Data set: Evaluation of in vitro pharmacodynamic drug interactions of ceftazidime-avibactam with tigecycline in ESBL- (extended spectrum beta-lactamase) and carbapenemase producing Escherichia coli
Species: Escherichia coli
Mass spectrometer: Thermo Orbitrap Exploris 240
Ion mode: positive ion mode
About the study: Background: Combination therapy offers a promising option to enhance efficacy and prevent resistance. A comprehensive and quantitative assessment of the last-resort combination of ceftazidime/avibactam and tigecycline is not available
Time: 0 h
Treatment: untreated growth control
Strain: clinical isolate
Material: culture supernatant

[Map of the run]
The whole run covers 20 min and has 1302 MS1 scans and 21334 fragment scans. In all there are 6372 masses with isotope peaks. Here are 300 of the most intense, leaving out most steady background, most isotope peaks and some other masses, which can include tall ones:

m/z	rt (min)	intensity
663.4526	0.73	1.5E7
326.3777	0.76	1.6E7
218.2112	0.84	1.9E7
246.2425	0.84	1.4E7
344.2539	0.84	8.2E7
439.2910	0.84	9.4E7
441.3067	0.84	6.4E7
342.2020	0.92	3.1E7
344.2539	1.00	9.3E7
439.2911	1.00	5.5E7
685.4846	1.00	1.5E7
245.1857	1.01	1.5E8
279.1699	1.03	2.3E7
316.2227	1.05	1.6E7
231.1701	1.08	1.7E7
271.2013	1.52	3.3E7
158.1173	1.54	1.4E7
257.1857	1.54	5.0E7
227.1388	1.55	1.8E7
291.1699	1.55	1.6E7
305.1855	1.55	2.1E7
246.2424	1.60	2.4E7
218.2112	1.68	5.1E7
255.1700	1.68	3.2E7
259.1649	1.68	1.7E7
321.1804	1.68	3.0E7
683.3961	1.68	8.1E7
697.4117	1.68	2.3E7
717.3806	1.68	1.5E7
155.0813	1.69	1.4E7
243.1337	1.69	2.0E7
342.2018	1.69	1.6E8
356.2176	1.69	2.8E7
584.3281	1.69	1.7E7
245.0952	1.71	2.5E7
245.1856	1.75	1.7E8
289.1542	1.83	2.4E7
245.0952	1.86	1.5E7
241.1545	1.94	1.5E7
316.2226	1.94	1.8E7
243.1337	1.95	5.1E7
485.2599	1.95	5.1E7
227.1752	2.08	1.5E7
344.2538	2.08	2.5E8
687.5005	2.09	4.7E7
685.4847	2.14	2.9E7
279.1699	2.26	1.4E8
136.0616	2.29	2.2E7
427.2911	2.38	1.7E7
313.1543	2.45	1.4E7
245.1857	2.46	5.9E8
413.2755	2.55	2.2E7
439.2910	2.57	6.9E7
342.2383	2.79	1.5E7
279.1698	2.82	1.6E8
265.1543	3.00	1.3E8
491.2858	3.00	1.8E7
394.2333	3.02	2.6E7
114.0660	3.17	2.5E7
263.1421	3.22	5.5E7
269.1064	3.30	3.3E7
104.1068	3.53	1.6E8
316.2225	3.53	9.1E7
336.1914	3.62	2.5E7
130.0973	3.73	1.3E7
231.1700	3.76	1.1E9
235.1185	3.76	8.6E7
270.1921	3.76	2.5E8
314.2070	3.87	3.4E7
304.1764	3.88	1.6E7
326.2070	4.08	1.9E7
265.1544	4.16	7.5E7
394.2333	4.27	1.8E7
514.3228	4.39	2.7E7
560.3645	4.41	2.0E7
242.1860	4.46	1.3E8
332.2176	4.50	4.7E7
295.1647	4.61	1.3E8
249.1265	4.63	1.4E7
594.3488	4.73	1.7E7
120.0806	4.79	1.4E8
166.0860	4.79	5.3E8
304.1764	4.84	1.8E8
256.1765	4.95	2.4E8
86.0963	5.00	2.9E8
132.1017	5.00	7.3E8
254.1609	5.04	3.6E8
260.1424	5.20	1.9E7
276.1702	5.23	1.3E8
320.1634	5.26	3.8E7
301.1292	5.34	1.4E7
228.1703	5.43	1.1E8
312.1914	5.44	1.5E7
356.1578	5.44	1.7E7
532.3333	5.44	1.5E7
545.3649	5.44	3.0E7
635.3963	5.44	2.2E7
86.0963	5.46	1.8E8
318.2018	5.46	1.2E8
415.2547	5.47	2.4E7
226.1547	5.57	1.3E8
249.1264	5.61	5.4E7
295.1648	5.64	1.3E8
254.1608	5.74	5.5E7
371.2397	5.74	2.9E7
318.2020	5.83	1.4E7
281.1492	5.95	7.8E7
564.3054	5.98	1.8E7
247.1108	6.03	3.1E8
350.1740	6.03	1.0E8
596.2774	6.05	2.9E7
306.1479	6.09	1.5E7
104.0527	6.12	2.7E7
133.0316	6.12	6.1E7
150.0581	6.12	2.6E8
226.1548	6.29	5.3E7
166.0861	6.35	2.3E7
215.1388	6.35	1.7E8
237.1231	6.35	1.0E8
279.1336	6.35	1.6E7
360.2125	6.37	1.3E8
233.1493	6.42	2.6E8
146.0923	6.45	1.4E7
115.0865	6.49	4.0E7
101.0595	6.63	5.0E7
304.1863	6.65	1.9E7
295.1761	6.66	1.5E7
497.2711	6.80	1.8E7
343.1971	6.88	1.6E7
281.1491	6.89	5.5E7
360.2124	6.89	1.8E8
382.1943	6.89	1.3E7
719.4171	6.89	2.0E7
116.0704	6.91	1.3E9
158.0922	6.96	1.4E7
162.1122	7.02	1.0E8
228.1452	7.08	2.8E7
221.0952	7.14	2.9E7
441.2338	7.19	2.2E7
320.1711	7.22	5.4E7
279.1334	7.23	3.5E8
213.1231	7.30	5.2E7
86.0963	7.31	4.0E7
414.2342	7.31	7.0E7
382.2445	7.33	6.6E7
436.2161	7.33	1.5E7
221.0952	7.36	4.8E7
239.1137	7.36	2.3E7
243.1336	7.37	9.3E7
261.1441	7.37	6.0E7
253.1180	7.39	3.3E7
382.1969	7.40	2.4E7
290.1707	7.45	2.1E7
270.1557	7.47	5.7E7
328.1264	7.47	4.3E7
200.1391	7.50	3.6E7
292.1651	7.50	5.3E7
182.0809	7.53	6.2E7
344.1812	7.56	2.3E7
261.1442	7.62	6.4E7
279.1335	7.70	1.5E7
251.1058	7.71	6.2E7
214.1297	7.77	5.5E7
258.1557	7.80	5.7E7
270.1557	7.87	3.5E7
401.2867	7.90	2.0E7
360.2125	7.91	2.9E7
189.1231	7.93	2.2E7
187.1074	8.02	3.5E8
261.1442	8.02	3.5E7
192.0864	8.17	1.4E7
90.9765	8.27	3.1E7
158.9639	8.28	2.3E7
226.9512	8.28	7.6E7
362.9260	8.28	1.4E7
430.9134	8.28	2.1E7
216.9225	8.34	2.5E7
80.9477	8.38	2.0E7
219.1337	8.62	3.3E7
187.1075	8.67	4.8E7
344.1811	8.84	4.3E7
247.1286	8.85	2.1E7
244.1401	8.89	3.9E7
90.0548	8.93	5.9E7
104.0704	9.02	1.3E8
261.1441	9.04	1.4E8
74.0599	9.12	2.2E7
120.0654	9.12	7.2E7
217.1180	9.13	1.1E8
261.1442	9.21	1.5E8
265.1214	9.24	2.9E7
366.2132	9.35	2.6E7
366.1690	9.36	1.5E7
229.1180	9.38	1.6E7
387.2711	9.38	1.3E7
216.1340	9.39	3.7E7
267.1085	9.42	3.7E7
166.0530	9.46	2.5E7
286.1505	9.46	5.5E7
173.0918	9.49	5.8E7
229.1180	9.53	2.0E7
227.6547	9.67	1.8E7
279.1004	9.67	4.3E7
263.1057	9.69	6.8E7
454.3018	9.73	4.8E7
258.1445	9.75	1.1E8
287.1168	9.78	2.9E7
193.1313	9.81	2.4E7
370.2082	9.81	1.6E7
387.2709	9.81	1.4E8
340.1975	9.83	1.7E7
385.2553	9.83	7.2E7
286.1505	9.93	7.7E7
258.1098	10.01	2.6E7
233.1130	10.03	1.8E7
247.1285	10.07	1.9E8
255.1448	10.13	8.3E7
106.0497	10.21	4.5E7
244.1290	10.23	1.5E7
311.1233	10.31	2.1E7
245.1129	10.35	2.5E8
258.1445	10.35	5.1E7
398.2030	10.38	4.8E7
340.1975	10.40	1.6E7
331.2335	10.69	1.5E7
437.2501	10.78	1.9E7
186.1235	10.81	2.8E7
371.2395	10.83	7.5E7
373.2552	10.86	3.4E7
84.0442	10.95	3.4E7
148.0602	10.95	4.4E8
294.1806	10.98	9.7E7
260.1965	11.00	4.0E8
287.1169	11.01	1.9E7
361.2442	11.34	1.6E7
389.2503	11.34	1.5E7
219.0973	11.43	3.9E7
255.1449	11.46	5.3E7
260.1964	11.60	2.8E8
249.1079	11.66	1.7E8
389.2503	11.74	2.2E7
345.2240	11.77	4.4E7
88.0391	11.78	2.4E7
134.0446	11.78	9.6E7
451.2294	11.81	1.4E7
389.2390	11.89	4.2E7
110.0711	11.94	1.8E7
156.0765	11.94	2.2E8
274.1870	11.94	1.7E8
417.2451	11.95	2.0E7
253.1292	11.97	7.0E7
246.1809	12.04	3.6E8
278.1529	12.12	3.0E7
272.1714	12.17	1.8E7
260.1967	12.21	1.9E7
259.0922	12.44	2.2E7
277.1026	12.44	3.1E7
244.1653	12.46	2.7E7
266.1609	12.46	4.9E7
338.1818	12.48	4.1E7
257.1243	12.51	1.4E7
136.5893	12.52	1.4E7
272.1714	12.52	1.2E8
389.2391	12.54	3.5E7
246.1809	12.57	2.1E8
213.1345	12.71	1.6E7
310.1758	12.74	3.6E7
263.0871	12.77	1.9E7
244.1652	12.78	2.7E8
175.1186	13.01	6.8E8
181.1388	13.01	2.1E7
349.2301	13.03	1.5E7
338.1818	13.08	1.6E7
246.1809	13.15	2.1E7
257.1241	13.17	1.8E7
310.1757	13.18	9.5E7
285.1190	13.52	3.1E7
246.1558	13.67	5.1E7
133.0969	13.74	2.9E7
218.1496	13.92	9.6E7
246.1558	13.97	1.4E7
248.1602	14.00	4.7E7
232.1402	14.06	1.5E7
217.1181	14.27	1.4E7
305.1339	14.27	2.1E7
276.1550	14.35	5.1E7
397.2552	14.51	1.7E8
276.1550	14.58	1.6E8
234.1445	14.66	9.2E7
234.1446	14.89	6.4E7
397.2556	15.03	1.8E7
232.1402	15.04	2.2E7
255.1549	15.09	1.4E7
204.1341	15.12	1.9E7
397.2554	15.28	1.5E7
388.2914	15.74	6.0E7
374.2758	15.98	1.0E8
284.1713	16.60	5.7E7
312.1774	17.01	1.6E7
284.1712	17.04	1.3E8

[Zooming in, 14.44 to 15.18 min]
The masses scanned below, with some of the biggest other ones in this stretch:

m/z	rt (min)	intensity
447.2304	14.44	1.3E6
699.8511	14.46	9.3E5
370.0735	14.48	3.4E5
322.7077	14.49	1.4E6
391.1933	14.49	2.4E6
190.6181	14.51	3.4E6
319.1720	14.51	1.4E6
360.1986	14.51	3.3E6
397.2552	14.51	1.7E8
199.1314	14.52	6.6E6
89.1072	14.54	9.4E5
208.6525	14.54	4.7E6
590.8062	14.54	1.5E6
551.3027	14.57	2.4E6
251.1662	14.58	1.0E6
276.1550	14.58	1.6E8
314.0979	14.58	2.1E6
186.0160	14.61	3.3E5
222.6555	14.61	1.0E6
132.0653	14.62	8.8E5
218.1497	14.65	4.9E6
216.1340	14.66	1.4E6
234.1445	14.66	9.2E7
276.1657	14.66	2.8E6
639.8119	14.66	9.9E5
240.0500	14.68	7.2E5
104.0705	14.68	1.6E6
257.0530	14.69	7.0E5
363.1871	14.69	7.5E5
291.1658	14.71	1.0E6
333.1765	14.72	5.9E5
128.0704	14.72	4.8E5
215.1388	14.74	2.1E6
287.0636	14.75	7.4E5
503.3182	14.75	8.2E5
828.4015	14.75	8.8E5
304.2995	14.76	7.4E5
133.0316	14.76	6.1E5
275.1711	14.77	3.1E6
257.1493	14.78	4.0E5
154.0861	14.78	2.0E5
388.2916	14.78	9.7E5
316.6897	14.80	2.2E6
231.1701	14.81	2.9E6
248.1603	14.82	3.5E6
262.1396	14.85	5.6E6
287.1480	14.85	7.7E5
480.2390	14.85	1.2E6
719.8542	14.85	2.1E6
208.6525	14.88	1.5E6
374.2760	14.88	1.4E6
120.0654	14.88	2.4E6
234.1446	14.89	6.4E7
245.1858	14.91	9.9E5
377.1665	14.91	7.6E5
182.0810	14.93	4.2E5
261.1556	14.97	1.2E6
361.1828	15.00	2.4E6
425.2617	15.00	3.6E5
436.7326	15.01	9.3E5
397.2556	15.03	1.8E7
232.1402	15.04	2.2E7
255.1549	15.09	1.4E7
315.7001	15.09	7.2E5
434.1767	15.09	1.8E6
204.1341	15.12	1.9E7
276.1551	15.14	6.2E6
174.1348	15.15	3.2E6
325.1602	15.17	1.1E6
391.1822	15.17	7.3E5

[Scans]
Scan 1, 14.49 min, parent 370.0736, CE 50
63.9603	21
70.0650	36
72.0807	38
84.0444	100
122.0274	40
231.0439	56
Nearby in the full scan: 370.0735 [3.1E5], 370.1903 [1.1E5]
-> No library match. Candidate ion formulas, none certain: C21H13N3O2P+ 0.18. Fragments with one fitting formula: 84.0444 C4H6NO+, 72.0807 C4H10N+, 70.0650 C4H8N+. Possible markers: 84.0444 (glutamate or glutamine fragment), 70.0650 (proline immonium).

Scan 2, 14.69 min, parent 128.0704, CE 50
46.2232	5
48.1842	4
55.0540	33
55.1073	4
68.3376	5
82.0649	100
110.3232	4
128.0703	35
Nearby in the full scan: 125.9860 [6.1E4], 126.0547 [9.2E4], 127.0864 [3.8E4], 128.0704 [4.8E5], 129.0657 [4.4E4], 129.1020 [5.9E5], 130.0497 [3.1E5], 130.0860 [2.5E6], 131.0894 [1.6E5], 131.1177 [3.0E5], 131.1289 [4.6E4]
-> Composition C6H10NO2+; not identified further.
Annotated peaks: 55.0540 = C4H7+ (loss of C2H3NO2) | 82.0649 = C5H8N+ (loss of CH2O2) | 128.0703 = precursor
Candidates, with the chance of each: O=C(O)C1=NCCCC1 as [M+H]+ (0.31) | Isoguvacine, O=C(O)C1=CCNCC1 as [M+H]+ (0.07) | O=C(O)C1CCC(O)CN1 as [M+H-H2O]+ (0.04) | 4-Methylene-proline, C=C1CNC(C(=O)O)C1 as [M+H]+ (0.04) | not listed (0.54)

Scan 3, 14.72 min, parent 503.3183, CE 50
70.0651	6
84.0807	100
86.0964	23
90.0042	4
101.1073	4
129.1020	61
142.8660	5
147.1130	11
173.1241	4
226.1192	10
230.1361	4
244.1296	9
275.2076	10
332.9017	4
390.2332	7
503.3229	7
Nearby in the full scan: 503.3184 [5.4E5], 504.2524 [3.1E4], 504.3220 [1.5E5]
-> C22H43N6O7+; most likely C22H42N6O7 as [M+H]+. No structure assigned. Likely class: Polypeptides.
Annotated peaks: 70.0651 = C4H8N+ | 84.0807 = C5H10N+ | 86.0964 = C5H12N+ | 101.1073 = C5H13N2+ | 129.1020 = C6H13N2O+ | 147.1130 = C6H15N2O2+ | 226.1192 = C10H16N3O3+ | 244.1296 = C10H18N3O4+ | 275.2076 = C12H27N4O3+ | 390.2332 = C16H32N5O6+ | 503.3229 = precursor
Candidates for C22H42N6O7 [M+H]+, with the chance of each: CCC(C)C(N)C(=O)NC(CC(=O)O)C(=O)NC(CCCCN)C(=O)NC(CCCCN)C(=O)O (in silico) (0.09) | CC(C)CC(N)C(=O)NC(CC(=O)O)C(=O)NC(CCCCN)C(=O)NC(CCCCN)C(=O)O (in silico) (0.03) | not listed (0.88)

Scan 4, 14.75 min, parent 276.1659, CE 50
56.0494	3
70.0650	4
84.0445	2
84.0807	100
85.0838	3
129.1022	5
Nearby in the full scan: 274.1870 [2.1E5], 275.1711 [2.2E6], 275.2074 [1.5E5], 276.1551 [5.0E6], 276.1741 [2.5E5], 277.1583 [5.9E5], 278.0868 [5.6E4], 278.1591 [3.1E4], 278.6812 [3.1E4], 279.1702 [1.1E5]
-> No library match. No confident formula. The spectrum may be mixed.

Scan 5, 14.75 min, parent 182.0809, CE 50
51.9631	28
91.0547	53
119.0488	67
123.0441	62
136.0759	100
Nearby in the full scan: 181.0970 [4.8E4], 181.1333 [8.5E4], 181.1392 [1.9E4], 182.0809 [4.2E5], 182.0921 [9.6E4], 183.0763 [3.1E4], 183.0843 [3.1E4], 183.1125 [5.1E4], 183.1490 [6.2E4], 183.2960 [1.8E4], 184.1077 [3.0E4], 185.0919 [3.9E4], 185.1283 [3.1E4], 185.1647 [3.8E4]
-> Tentatively Tyrosine, NC(Cc1ccc(O)cc1)C(=O)O or a related isomer (C9H11NO3, [M+H]+).
Annotated peaks: 91.0547 = C7H7+ (loss of C2H5NO3) | 119.0488 = C8H7O+ (loss of CH5NO2) | 123.0441 = C7H7O2+ (loss of C2H5NO) | 136.0759 = C8H10NO+ (loss of CH2O2)
Candidates for C9H11NO3 [M+H]+, with the chance of each: Tyrosine, NC(Cc1ccc(O)cc1)C(=O)O (0.37) | 3-Hydroxyphenylalanine, NC(Cc1cccc(O)c1)C(=O)O (0.03) | o-Tyrosine, NC(Cc1ccccc1O)C(=O)O (0.03) | not listed (0.57)

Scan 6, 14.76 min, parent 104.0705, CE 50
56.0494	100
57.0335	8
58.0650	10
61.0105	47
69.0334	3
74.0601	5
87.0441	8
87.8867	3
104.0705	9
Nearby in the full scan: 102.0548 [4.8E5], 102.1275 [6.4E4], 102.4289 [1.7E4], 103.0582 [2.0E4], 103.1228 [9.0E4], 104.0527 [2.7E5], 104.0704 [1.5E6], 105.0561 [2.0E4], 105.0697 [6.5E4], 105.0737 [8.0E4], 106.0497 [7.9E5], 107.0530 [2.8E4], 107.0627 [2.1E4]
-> C4H10NO2+; most likely C4H9NO2 as [M+H]+. No structure assigned.
Annotated peaks: 56.0494 = C3H6N+ (loss of CH4O2) | 57.0335 = C3H5O+ (loss of CH5NO) | 58.0650 = C3H8N+ (loss of CH2O2) | 74.0601 = C3H8NO+ (loss of CH2O) | 87.0441 = C4H7O2+ (loss of NH3) | 104.0705 = precursor
Candidates for C4H9NO2 [M+H]+, with the chance of each: (3-aminooxetan-3-yl)methanol, NC1(CO)COC1 (0.11) | not listed (0.89)

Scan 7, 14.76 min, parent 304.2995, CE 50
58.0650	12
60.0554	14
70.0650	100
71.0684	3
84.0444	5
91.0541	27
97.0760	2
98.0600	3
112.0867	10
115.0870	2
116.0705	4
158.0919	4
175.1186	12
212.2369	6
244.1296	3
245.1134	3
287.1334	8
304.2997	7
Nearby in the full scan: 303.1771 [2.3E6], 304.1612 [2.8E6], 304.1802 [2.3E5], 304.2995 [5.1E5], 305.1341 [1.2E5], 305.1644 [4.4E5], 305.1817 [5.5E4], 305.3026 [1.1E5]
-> Tentatively Benzododecinium, CCCCCCCCCCCC[N+](C)(C)Cc1ccccc1 or a related isomer (C21H38N, [M]+). The spectrum may be mixed.
Annotated peaks: 58.0650 = C3H8N+ | 70.0650 = C4H8N+ | 91.0541 = C7H7+ | 212.2369 = C14H30N+ (loss of C7H8) | 304.2997 = precursor

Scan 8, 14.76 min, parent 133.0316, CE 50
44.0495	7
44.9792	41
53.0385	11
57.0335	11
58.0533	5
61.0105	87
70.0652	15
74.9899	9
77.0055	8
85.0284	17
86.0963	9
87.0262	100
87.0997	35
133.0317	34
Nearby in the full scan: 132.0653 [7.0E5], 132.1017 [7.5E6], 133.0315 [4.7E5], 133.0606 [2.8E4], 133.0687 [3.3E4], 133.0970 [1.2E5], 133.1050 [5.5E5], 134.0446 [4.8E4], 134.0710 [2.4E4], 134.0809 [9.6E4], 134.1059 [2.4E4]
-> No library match. No confident formula. Precursor loses CH2O2 to 87.0262. Fragments with one fitting formula: 85.0284 C4H5O2+, 57.0335 C3H5O+, 53.0385 C4H5+. The spectrum may be mixed.

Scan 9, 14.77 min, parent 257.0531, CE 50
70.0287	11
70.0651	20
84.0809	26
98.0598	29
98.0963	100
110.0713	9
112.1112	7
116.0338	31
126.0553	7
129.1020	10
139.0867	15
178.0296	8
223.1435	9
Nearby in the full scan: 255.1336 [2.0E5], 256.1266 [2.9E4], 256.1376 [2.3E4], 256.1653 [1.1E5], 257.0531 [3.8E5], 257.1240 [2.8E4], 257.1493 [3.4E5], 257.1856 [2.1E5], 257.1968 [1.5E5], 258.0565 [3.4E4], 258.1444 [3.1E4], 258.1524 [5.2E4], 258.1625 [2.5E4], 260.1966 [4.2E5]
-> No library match. Candidate ion formulas, none certain: C6H14N2O7P+ 0.32. Precursor loses C2H8NO4P to 116.0338. Fragments with one fitting formula: 126.0553 C6H8NO2+, 116.0338 C4H6NO3+, 110.0713 C5H8N3+, 98.0598 C5H8NO+, 70.0651 C4H8N+, 70.0287 C3H4NO+. Possible markers: 70.0651 (proline immonium). The spectrum may be mixed.

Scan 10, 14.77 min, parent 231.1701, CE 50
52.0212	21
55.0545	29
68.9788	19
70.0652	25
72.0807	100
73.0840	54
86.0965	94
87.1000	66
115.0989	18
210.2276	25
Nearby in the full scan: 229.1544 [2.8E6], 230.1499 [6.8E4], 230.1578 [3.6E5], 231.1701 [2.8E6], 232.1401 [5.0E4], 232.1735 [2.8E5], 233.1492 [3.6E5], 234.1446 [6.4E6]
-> C11H23N2O3+; most likely C11H22N2O3 as [M+H]+. No structure assigned. Likely class: Carboxylic acids and derivatives.
Annotated peaks: 55.0545 = C4H7+ | 70.0652 = C4H8N+ | 72.0807 = C4H10N+ | 86.0965 = C5H12N+
Candidates for C11H22N2O3 [M+H]+, with the chance of each: Valylleucine, CC(C)CC(NC(=O)C(N)C(C)C)C(=O)O (0.13) | ValylIsoleucine, CCC(C)C(NC(=O)C(N)C(C)C)C(=O)O (0.09) | not listed (0.78)

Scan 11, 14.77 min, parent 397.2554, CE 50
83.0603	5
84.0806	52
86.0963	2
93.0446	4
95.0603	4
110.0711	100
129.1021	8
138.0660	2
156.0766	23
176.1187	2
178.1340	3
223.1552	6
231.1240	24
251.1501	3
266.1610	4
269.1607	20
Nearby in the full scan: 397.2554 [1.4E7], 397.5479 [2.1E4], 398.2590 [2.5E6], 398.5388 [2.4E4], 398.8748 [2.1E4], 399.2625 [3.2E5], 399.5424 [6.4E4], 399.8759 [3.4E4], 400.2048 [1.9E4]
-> Tentatively CC(C)CC(NC(=O)C(Cc1cnc[nH]1)NC(=O)C(N)CCCCN)C(=O)O or a related isomer (C18H32N6O4, [M+H]+). Likely class: Polypeptides.
Annotated peaks: 83.0603 = C4H7N2+ | 84.0806 = C5H10N+ | 95.0603 = C5H7N2+ | 110.0711 = C5H8N3+ | 129.1021 = C6H13N2O+ | 156.0766 = C6H10N3O2+ | 223.1552 = C11H19N4O+ | 269.1607 = C12H21N4O3+

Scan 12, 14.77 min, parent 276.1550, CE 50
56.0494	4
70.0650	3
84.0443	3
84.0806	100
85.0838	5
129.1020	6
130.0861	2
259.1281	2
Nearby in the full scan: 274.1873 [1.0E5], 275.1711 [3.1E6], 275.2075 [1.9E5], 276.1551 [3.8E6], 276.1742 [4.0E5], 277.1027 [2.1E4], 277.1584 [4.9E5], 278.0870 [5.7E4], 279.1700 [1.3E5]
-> Tentatively lysylglutamic acid, NCCCCC(N)C(=O)NC(CCC(=O)O)C(=O)O or a related isomer (C11H21N3O5, [M+H]+). Likely class: Carboxylic acids and derivatives.
Annotated peaks: 84.0806 = C5H10N+ | 129.1020 = C6H13N2O+

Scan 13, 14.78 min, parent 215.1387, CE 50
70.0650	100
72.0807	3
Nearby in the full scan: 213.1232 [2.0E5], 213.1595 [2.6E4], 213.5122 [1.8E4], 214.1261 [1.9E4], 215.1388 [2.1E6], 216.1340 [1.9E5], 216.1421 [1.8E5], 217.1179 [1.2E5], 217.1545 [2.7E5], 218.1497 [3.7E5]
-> [M+H]+ of C10H18N2O3; probably H-Pro-Val-OH, CC(C)C(NC(=O)C1CCCN1)C(=O)O or a near isomer. Likely class: Carboxylic acids and derivatives.
Annotated peaks: 70.0650 = C4H8N+

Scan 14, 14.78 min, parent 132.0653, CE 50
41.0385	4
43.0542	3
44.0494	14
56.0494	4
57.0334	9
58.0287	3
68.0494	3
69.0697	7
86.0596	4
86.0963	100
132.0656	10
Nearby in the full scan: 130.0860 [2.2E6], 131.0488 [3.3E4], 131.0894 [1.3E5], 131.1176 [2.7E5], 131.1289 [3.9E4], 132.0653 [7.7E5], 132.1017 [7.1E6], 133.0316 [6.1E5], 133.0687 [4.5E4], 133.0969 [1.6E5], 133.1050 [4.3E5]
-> Composition C5H10NO3+; not identified further. Much of the strong signal is not assigned to this ion. The spectrum may be mixed.

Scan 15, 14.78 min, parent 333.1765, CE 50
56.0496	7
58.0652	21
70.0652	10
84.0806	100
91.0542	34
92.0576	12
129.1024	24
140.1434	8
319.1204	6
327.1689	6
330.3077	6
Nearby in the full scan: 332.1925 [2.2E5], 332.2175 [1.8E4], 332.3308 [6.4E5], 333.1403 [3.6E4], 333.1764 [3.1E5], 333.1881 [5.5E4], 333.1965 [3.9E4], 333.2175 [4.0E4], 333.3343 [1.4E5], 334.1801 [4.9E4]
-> C13H25N4O6+; most likely C13H24N4O6 as [M+H]+. No structure assigned. The spectrum may be mixed.
Annotated peaks: 56.0496 = C3H6N+ | 58.0652 = C3H8N+ | 70.0652 = C4H8N+ | 84.0806 = C5H10N+ | 91.0542 = C7H7+ | 129.1024 = C6H13N2O+ | 140.1434 = C9H18N+

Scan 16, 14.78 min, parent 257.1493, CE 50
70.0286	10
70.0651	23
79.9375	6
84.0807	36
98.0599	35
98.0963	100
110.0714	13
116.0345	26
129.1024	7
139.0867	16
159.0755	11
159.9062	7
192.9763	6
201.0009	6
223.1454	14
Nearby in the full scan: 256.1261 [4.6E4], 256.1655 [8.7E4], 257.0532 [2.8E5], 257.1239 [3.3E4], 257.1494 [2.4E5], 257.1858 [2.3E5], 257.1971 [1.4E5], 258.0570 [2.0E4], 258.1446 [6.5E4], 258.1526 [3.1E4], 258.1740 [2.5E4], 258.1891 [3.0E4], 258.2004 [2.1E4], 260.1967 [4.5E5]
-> Ion formula probably C12H21N2O4+. The spectrum may be mixed.
Annotated peaks: 70.0286 = C3H4NO+ | 70.0651 = C4H8N+ | 84.0807 = C5H10N+ | 98.0599 = C5H8NO+ | 98.0963 = C6H12N+ | 116.0345 = C4H6NO3+ | 129.1024 = C6H13N2O+ | 139.0867 = C7H11N2O+ | 159.0755 = C6H11N2O3+ (loss of C6H10O)

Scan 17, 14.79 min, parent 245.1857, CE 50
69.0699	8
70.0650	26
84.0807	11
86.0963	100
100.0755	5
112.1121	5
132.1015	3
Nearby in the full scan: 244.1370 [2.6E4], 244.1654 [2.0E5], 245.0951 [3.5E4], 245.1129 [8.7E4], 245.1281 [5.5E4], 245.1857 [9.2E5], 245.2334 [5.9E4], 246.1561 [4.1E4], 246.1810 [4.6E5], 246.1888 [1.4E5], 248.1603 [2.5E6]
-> Tentatively H-Leu-Ile-OH, CCC(C)C(NC(=O)C(N)CC(C)C)C(=O)O or a related isomer (C12H24N2O3, [M+H]+). Likely class: Carboxylic acids and derivatives.
Annotated peaks: 69.0699 = C5H9+ | 70.0650 = C4H8N+ | 84.0807 = C5H10N+ | 86.0963 = C5H12N+ | 100.0755 = C5H10NO+ | 112.1121 = C7H14N+

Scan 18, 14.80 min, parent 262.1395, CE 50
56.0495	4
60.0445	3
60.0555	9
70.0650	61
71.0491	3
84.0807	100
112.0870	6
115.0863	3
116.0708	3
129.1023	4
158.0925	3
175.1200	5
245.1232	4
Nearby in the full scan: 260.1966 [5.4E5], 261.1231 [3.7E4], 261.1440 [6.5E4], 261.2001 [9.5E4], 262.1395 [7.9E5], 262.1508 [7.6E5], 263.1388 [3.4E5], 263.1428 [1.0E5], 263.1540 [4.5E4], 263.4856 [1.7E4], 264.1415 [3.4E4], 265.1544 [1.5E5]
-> Tentatively Alpha-Aspartyl-lysine, NCCCCC(NC(=O)C(N)CC(=O)O)C(=O)O or a related isomer (C10H19N3O5, [M+H]+). Likely class: Carboxylic acids and derivatives.
Annotated peaks: 70.0650 = C4H8N+ | 84.0807 = C5H10N+ | 112.0870 = C5H10N3+ | 129.1023 = C6H13N2O+

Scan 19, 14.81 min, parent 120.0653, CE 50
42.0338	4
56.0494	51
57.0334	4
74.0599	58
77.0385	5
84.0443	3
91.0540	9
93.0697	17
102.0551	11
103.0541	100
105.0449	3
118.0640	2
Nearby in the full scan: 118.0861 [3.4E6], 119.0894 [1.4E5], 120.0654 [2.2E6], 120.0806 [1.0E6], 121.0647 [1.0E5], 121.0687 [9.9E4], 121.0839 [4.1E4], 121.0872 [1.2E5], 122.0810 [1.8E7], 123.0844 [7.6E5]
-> Composition C4H10NO3+; not identified further. Likely class: Carboxylic acids and derivatives.
Annotated peaks: 56.0494 = C3H6N+ (loss of CH2O2 + H2O) | 74.0599 = C3H8NO+ (loss of CH2O2) | 102.0551 = C4H8NO2+ (loss of H2O)

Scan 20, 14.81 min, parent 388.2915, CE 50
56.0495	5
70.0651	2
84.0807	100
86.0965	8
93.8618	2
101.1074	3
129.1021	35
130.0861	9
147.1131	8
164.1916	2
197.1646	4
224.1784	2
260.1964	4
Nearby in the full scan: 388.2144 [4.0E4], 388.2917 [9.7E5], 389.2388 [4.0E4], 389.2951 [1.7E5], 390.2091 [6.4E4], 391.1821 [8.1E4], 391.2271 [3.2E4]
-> C18H38N5O4+; most likely C18H37N5O4 as [M+H]+. No structure assigned.
Annotated peaks: 56.0495 = C3H6N+ | 84.0807 = C5H10N+ | 86.0965 = C5H12N+ | 129.1021 = C6H13N2O+ | 130.0861 = C6H12NO2+ | 147.1131 = C6H15N2O2+ | 260.1964 = C12H26N3O3+
Candidates for C18H37N5O4 [M+H]+, with the chance of each: lysylleucyllysine, CC(C)CC(NC(=O)C(N)CCCCN)C(=O)NC(CCCCN)C(=O)O (0.13) | leucyllysyllysine, CC(C)CC(N)C(=O)NC(CCCCN)C(=O)NC(CCCCN)C(=O)O (0.04) | lysylisoleucyllysine, CCC(C)C(NC(=O)C(N)CCCCN)C(=O)NC(CCCCN)C(=O)O (0.04) | not listed (0.79)

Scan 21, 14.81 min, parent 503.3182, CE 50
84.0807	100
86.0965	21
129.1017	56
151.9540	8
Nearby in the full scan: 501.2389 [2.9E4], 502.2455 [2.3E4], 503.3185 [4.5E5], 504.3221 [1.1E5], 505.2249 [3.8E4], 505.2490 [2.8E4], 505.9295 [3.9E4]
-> Composition C22H43N6O7+; not identified further. Likely class: Polypeptides. This scan alone may not settle the call.
Annotated peaks: 84.0807 = C5H10N+ | 86.0965 = C5H12N+ | 129.1017 = C6H13N2O+

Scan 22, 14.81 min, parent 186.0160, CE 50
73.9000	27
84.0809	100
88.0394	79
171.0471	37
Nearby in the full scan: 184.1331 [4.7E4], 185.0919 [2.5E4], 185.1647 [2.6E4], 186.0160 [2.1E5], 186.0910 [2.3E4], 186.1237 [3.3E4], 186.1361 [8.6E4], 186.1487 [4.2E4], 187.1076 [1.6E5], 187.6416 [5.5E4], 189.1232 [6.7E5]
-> Composition C5H9KNO4+; not identified further. Another ion of the same compound would help confirm this. Much of the strong signal is not assigned to this ion.

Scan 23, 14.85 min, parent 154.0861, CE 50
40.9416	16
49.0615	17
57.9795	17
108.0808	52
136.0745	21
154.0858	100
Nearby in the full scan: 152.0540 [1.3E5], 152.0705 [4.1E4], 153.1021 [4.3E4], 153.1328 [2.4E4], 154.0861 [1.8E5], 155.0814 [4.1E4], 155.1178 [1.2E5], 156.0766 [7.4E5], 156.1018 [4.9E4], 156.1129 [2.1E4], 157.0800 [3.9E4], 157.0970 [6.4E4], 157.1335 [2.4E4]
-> C8H12NO2+; most likely C8H11NO2 as [M+H]+. No structure assigned.

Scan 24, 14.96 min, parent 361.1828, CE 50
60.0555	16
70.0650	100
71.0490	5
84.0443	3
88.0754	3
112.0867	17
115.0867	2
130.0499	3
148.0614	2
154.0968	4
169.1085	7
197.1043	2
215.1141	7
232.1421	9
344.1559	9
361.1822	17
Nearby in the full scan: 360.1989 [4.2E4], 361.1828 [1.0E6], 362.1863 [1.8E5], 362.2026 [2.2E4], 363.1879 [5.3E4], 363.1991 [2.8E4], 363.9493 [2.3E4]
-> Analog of Arg-gly-asp (N=C(N)NCCCC(N)C(=O)NCC(=O)NC(CC(=O)O)C(=O)O); mass difference +14.0157, +CH2. That gives C13H24N6O6 ([M+H]+). Probably one more CH2 (methylated form or homolog); the site is not known. The link is tentative.
Annotated peaks: 70.0650 = C4H8N+ | 71.0490 = C4H7O+ | 112.0867 = C5H10N3+ | 115.0867 = C5H11N2O+ | 148.0614 = C6H6N5+ | 154.0968 = C7H12N3O+ | 169.1085 = C7H13N4O+ | 215.1141 = C8H15N4O3+ | 344.1559 = C13H22N5O6+ (loss of NH3) | 361.1822 = precursor

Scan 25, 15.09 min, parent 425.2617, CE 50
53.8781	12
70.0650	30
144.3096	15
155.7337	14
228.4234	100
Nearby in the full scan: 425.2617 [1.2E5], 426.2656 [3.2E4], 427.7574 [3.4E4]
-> Composition C18H33N8O4+; not identified further. This scan alone may not settle the call. Much of the strong signal is not assigned to this ion.

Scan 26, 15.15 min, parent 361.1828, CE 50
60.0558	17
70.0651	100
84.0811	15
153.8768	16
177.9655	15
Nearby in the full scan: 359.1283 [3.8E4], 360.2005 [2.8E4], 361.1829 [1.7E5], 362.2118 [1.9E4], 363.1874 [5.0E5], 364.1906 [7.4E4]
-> C13H25N6O6+; most likely C13H24N6O6 as [M+H]+. No structure assigned. This scan alone may not settle the call.
Annotated peaks: 70.0651 = C4H8N+ | 84.0811 = C5H10N+

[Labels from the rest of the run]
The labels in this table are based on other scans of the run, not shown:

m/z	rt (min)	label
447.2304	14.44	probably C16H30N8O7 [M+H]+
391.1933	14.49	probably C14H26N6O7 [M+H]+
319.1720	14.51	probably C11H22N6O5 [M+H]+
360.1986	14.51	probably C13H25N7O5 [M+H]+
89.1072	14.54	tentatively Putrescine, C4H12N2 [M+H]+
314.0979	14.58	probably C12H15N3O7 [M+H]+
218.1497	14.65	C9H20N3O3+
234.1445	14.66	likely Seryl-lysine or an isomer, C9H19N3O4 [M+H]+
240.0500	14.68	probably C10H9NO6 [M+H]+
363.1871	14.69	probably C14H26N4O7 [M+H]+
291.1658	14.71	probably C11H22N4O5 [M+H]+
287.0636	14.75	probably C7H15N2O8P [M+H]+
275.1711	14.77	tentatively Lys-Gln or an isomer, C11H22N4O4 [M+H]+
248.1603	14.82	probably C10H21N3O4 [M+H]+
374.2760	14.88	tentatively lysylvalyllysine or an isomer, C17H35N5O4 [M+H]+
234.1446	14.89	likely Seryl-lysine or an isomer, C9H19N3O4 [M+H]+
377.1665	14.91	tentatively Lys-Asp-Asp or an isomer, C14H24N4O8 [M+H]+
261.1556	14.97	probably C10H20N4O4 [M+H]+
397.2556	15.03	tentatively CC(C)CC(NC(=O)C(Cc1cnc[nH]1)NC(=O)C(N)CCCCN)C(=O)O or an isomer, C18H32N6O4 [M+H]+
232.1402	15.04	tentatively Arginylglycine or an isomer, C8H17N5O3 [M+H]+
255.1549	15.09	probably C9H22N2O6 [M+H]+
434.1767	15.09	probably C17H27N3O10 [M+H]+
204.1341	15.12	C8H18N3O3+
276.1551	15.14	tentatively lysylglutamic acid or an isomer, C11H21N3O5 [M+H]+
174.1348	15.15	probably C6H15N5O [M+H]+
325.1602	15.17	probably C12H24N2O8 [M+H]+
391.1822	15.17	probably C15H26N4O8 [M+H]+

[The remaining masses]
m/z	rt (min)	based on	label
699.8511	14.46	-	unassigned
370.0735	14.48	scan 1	unassigned
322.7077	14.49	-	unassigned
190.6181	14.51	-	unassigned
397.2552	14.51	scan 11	tentatively CC(C)CC(NC(=O)C(Cc1cnc[nH]1)NC(=O)C(N)CCCCN)C(=O)O or an isomer, C18H32N6O4 [M+H]+
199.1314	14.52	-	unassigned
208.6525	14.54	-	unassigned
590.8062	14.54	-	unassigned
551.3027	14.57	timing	probably [2M+H]+ of the molecule that gives 276.1550 (tentatively lysylglutamic acid or an isomer)
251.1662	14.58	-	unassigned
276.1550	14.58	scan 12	tentatively lysylglutamic acid or an isomer, C11H21N3O5 [M+H]+
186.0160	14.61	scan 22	probably C5H9KNO4+ (the spectrum may be mixed)
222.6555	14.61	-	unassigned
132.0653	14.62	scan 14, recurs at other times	probably C5H10NO3+ (the spectrum may be mixed) (perhaps background, or a peak's tail)
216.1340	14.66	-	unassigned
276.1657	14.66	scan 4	unassigned
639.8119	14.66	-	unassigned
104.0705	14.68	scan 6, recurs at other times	probably C4H9NO2 [M+H]+ (perhaps background, or a peak's tail)
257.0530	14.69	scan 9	unassigned
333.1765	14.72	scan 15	probably C13H24N4O6 [M+H]+ (the spectrum may be mixed)
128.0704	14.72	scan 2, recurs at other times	C6H10NO2+ (perhaps background, or a peak's tail)
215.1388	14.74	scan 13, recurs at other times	likely H-Pro-Val-OH or an isomer, C10H18N2O3 [M+H]+ (perhaps background, or a peak's tail)
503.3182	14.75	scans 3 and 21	probably C22H42N6O7 [M+H]+
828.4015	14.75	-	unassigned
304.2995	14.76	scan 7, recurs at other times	tentatively Benzododecinium or an isomer, C21H38N [M]+ (the spectrum may be mixed), usually a lab contaminant (perhaps background, or a peak's tail)
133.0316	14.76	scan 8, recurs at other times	unassigned (perhaps background, or a peak's tail)
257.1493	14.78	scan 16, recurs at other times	tentatively C12H21N2O4+ (the spectrum may be mixed) (perhaps background, or a peak's tail)
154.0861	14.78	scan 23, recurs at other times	probably C8H11NO2 [M+H]+ (perhaps background, or a peak's tail)
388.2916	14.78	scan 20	probably C18H37N5O4 [M+H]+
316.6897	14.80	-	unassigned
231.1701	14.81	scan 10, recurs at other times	probably C11H22N2O3 [M+H]+ (perhaps background, or a peak's tail)
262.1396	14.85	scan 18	tentatively Alpha-Aspartyl-lysine or an isomer, C10H19N3O5 [M+H]+
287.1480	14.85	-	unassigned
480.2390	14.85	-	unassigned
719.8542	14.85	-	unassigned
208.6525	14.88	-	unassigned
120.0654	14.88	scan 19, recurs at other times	C4H10NO3+ (perhaps background, or a peak's tail)
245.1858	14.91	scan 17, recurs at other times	tentatively H-Leu-Ile-OH or an isomer, C12H24N2O3 [M+H]+ (perhaps background, or a peak's tail)
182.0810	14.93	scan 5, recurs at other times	tentatively Tyrosine or an isomer, C9H11NO3 [M+H]+ (perhaps background, or a peak's tail)
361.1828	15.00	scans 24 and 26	probably C13H24N6O6 [M+H]+
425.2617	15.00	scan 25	probably C18H33N8O4+ (the spectrum may be mixed)
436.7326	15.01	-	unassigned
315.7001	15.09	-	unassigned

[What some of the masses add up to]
- At 14.58 min, 2 masses probably come from one molecule, tentatively lysylglutamic acid or an isomer (C11H21N3O5): 276.1550 [M+H]+ and 551.3027 [2M+H]+.